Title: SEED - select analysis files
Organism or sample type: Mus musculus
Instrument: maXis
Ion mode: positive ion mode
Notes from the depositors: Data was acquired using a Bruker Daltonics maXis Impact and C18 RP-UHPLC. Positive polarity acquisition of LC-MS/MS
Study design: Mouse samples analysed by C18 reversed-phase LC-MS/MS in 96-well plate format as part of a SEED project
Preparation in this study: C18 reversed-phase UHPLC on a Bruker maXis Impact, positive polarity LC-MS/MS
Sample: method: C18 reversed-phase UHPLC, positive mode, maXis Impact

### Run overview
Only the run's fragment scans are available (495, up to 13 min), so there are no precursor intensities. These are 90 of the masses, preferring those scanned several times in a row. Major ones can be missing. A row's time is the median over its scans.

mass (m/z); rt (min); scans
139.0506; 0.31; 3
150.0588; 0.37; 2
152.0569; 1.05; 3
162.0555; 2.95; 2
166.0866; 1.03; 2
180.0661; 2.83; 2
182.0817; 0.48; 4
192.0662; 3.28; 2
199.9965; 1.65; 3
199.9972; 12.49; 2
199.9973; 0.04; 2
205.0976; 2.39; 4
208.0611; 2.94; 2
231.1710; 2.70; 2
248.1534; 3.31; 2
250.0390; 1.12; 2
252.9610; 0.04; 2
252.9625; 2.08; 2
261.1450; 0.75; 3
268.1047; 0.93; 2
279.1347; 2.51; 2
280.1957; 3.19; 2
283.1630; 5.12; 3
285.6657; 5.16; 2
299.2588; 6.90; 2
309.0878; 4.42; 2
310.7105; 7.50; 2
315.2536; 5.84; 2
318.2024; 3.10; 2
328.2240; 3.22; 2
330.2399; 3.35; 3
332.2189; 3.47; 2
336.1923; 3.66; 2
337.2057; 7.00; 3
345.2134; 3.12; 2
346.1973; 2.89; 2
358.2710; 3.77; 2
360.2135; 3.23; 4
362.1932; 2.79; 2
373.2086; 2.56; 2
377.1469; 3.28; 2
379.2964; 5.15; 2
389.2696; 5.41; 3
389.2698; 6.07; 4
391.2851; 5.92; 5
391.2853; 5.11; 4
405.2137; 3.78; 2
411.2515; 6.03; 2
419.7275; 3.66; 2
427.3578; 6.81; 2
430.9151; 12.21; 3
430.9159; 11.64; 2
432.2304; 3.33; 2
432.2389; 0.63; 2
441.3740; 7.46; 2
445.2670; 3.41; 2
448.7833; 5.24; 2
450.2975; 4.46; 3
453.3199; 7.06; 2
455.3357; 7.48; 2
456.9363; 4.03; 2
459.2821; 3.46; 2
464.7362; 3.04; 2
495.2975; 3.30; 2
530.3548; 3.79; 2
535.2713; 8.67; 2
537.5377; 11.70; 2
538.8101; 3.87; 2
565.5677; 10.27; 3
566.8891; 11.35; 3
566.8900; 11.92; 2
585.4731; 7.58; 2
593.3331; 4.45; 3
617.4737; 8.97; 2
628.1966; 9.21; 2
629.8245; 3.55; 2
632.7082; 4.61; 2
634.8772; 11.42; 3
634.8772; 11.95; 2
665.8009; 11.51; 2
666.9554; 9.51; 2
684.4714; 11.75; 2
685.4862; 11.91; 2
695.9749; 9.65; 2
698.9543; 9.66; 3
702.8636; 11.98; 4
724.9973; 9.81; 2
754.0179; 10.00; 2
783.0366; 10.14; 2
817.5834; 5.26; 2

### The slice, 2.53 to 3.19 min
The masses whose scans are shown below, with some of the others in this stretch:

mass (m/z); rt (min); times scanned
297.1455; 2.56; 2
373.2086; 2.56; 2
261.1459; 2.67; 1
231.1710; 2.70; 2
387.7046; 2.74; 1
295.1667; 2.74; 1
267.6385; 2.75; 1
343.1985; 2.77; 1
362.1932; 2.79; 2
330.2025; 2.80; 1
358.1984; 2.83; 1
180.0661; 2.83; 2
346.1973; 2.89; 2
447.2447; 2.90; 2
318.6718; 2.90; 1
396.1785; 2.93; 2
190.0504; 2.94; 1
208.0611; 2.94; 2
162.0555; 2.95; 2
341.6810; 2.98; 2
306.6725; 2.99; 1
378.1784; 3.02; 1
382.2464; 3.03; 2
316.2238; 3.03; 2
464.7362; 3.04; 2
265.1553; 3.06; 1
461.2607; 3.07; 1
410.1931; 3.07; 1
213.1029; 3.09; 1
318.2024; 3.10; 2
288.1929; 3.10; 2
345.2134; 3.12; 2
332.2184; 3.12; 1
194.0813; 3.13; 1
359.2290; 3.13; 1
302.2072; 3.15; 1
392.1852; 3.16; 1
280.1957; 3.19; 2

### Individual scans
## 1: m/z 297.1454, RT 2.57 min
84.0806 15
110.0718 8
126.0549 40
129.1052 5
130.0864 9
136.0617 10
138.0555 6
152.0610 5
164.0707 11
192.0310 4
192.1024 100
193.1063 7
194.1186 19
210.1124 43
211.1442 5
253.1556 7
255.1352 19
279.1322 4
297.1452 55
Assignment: Assigned product ions: 255.1352 C12H19N2O4+, 210.1124 C11H16NO3+, 194.1186 C11H16NO2+, 192.1024 C11H14NO2+, 126.0549 C6H8NO2+, 84.0806 C5H10N+. C14H21N2O5+; most likely C14H20N2O5 as [M+H]+. No structure assigned. Class: Carboxylic acids and derivatives.
Chance of each structure for C14H20N2O5 [M+H]+: 0.07 CC(=O)NC(CCCCn1cc(O)c(=O)cc1C)C(=O)O (in silico) | 0.05 CC(=O)NC(CCCCn1ccc(=O)c(O)c1C)C(=O)O (in silico) | 0.04 CC(=O)NC(CCCCNCC(=O)c1ccco1)C(=O)O (in silico) | 0.84 something else

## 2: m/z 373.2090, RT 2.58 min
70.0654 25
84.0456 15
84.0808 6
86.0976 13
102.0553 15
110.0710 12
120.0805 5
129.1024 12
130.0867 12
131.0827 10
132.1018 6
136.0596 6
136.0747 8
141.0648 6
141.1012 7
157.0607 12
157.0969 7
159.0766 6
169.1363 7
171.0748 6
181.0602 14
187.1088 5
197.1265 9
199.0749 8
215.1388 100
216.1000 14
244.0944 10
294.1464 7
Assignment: Composition C16H29N4O6+; not identified further. This ion alone may not settle the call.

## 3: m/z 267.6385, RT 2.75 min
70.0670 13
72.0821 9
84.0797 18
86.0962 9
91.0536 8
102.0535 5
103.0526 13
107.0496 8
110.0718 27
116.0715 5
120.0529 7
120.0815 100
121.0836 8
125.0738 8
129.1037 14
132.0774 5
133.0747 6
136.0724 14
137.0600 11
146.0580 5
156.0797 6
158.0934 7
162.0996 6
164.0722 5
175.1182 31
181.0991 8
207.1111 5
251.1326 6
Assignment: Formula: undetermined. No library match.

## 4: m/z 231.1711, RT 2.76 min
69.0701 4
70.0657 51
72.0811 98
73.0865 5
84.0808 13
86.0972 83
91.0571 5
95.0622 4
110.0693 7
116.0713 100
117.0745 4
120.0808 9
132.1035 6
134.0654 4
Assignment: C11H23N2O3+; most likely C11H22N2O3 as [M+H]+. No structure assigned. Class: Carboxylic acids and derivatives.

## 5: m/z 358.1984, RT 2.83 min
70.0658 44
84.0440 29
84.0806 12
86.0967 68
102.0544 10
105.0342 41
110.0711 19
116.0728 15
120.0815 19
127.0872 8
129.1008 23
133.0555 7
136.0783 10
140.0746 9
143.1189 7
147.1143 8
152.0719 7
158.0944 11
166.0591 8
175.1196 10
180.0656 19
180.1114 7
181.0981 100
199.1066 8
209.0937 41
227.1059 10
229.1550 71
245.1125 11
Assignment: Precursor loses C5H7NO3 to 229.1550. Peaks explained: 229.1550 C11H21N2O3+, 181.0981 C9H13N2O2+, 86.0967 C5H12N+, 70.0658 C4H8N+. C16H28N3O6+; most likely C16H27N3O6 as [M+H]+. No structure assigned.

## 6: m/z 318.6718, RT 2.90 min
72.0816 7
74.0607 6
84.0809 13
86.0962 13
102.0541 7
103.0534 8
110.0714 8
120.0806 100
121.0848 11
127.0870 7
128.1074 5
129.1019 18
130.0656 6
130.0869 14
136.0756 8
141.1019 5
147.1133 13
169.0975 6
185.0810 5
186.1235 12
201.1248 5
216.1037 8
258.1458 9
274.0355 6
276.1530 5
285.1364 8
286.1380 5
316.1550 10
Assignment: Low-mass fragments fit 110.0714 C5H8N3+, 86.0962 C5H12N+, 84.0809 C5H10N+, 74.0607 C3H8NO+, 72.0816 C4H10N+. Formula: undetermined. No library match.

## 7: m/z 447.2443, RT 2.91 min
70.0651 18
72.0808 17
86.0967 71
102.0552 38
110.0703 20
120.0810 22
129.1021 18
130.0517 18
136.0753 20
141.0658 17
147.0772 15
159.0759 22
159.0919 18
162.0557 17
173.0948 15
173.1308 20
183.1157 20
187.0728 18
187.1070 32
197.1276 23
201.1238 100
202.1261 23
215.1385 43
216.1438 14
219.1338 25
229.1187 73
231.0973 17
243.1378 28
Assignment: C19H35N4O8+; most likely C19H34N4O8 as [M+H]+. No structure assigned.
Chance of each structure for C19H34N4O8 [M+H]+: 0.12 CC(C)CC(NC(=O)C(CCC(=O)O)NC(=O)C(N)C(C)C)C(=O)NC(CO)C(=O)O (in silico) | 0.05 CCC(C)C(NC(=O)C(CCC(=O)O)NC(=O)C(N)C(C)C)C(=O)NC(CO)C(=O)O (in silico) | 0.83 something else

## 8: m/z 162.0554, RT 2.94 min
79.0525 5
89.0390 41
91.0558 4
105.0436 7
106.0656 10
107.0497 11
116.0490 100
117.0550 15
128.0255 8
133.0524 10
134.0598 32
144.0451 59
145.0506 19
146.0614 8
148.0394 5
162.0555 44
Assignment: Composition C9H8NO2+; not identified further. Class: Quinolines and derivatives.

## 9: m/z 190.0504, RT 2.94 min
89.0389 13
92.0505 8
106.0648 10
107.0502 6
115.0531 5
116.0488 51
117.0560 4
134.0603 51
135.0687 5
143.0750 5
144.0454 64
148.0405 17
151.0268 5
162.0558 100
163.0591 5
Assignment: Composition C10H8NO3+; not identified further.

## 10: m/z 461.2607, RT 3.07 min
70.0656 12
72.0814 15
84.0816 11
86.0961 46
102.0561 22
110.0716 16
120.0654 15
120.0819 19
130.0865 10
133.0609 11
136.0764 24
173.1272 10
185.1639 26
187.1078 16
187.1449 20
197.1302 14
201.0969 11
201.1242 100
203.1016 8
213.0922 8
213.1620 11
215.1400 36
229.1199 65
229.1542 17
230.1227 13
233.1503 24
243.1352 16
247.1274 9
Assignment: Low-mass fragments fit 136.0764 C8H10NO+, 110.0716 C5H8N3+, 86.0961 C5H12N+, 72.0814 C4H10N+, 70.0656 C4H8N+. Often a marker: 136.0764 (tyrosine immonium), 110.0716 (histidine immonium), 86.0961 (leucine or isoleucine immonium); isomers are possible. Formula: undetermined. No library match.

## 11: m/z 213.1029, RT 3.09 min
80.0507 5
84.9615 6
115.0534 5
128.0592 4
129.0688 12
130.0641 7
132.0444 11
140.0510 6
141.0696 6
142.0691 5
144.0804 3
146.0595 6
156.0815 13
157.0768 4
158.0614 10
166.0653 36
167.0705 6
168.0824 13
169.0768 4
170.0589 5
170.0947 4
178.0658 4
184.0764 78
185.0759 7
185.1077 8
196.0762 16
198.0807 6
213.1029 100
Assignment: Precursor loses NH3 to 196.0762, CO to 185.1077, CH3NO to 168.0824. Low-mass fragments fit 156.0815 C11H10N+, 141.0696 C11H9+. Tentative formulas, best first: C13H13N2O+, score 0.94. The first would be C13H12N2O as [M+H]+. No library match.

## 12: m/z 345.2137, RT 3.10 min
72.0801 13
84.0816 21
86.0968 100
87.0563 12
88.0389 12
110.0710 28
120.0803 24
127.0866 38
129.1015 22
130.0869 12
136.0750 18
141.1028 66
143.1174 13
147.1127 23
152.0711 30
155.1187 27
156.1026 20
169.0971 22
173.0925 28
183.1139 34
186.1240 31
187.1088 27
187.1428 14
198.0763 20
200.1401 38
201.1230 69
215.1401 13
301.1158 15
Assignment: C15H29N4O5+; most likely C15H28N4O5 as [M+H]+. No structure assigned.

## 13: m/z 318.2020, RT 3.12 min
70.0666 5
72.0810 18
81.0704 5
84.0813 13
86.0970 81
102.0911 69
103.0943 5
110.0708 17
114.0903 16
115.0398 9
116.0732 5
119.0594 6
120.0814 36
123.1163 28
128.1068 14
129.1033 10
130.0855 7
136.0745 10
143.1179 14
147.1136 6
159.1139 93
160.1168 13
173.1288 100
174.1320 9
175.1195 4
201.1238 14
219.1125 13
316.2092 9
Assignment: Assigned product ions: 173.1288 C8H17N2O2+, 159.1139 C7H15N2O2+, 102.0911 C5H12NO+, 86.0970 C5H12N+. C14H28N3O5+; most likely C14H27N3O5 as [M+H]+. No structure assigned. Class: Carboxylic acids and derivatives.
Chance of each structure for C14H27N3O5 [M+H]+: 0.13 Ser-Val-Leu, CC(C)CC(NC(=O)C(NC(=O)C(N)CO)C(C)C)C(=O)O | 0.07 Ser-Val-Ile, CCC(C)C(NC(=O)C(NC(=O)C(N)CO)C(C)C)C(=O)O | 0.80 something else

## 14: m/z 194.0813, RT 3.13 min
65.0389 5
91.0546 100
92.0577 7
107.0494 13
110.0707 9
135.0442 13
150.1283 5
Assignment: Composition C10H12NO3+; not identified further.

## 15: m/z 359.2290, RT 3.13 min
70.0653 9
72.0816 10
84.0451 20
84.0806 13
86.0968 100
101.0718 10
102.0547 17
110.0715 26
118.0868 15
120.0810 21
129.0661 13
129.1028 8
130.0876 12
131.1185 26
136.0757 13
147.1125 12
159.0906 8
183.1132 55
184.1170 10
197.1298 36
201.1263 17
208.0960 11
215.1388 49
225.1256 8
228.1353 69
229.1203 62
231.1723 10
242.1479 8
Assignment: C16H31N4O5+; most likely C16H30N4O5 as [M+H]+. No structure assigned. Class: Carboxylic acids and derivatives.
Chance of each structure for C16H30N4O5 [M+H]+: 0.19 Ile-Gln-Val, CCC(C)C(N)C(=O)NC(CCC(N)=O)C(=O)NC(C(=O)O)C(C)C | 0.09 Leu-Gln-Val, CC(C)CC(N)C(=O)NC(CCC(N)=O)C(=O)NC(C(=O)O)C(C)C | 0.72 something else

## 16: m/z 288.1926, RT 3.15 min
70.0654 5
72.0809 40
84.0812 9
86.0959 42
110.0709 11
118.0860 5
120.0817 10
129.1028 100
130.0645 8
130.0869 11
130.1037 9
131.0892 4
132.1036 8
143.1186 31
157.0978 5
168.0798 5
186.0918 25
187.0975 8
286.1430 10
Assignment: Fragments: 143.1186 C7H15N2O+, 129.1028 C6H13N2O+, 86.0959 C5H12N+, 72.0809 C4H10N+. C13H26N3O4+; most likely C13H25N3O4 as [M+H]+. No structure assigned.
Chance of each structure for C13H25N3O4 [M+H]+: 0.07 Gly-Ile-Val, CCC(C)C(NC(=O)CN)C(=O)NC(C(=O)O)C(C)C | 0.06 Gly-Val-Ile, CCC(C)C(NC(=O)C(NC(=O)CN)C(C)C)C(=O)O | 0.87 something else

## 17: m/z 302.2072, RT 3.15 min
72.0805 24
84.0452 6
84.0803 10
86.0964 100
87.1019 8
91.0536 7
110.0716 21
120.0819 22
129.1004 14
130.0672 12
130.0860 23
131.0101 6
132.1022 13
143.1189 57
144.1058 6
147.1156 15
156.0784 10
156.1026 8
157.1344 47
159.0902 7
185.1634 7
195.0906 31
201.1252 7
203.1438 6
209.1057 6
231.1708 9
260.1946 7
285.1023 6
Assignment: C14H28N3O4+; most likely C14H27N3O4 as [M+H]+. No structure assigned. A better scan would help confirm this.
Chance of each structure for C14H27N3O4 [M+H]+: 0.09 Ala-Leu-Val, CC(C)CC(NC(=O)C(C)N)C(=O)NC(C(=O)O)C(C)C | 0.08 Ala-Ile-Val, CCC(C)C(NC(=O)C(C)N)C(=O)NC(C(=O)O)C(C)C | 0.83 something else

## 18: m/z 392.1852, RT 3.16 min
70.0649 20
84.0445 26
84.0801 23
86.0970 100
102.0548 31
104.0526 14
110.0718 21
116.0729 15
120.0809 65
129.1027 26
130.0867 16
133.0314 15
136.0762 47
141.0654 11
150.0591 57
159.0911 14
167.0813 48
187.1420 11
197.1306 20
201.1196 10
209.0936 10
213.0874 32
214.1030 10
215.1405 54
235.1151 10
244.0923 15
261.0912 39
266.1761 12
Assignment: C16H30N3O6S+; most likely C16H29N3O6S as [M+H]+. No structure assigned. Class: Polypeptides.

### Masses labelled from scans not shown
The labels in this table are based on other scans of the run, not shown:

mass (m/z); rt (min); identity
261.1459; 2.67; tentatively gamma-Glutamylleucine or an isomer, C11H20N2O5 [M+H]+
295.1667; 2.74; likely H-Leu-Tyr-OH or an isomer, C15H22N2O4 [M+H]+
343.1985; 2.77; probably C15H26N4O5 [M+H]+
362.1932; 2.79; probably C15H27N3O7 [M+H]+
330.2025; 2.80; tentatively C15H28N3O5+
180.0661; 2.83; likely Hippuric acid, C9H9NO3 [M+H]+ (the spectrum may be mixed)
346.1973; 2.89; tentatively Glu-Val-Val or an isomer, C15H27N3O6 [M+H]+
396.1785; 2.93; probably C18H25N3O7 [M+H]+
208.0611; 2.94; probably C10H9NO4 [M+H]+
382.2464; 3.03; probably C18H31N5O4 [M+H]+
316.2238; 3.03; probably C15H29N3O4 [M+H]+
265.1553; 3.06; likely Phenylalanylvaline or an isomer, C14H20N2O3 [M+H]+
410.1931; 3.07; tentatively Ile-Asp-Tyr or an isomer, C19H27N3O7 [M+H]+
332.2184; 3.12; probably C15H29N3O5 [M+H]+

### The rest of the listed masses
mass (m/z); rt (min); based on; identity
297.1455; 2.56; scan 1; probably C14H20N2O5 [M+H]+
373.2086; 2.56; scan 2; probably C16H29N4O6+
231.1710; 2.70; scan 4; probably C11H22N2O3 [M+H]+
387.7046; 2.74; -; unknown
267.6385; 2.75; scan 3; unknown
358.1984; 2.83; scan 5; probably C16H27N3O6 [M+H]+
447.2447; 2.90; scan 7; probably C19H34N4O8 [M+H]+
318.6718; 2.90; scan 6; unknown
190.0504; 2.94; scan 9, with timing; probably [M+H-H2O]+ of the molecule that gives 208.0611 (C10H9NO4)
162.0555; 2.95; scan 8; C9H8NO2+
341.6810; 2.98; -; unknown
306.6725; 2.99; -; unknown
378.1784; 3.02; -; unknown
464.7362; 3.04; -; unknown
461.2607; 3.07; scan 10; unknown
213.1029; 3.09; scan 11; unknown
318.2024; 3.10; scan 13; probably C14H27N3O5 [M+H]+
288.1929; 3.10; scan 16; probably C13H25N3O4 [M+H]+
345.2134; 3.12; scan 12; probably C15H28N4O5 [M+H]+
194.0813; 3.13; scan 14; C10H12NO3+
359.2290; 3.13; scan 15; probably C16H30N4O5 [M+H]+
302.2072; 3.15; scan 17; probably C14H27N3O4 [M+H]+
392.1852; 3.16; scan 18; probably C16H29N3O6S [M+H]+
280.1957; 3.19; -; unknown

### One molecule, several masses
- At 2.94 min, 2 masses probably come from one molecule, C10H9NO4: 208.0611 [M+H]+ and 190.0504 [M+H-H2O]+.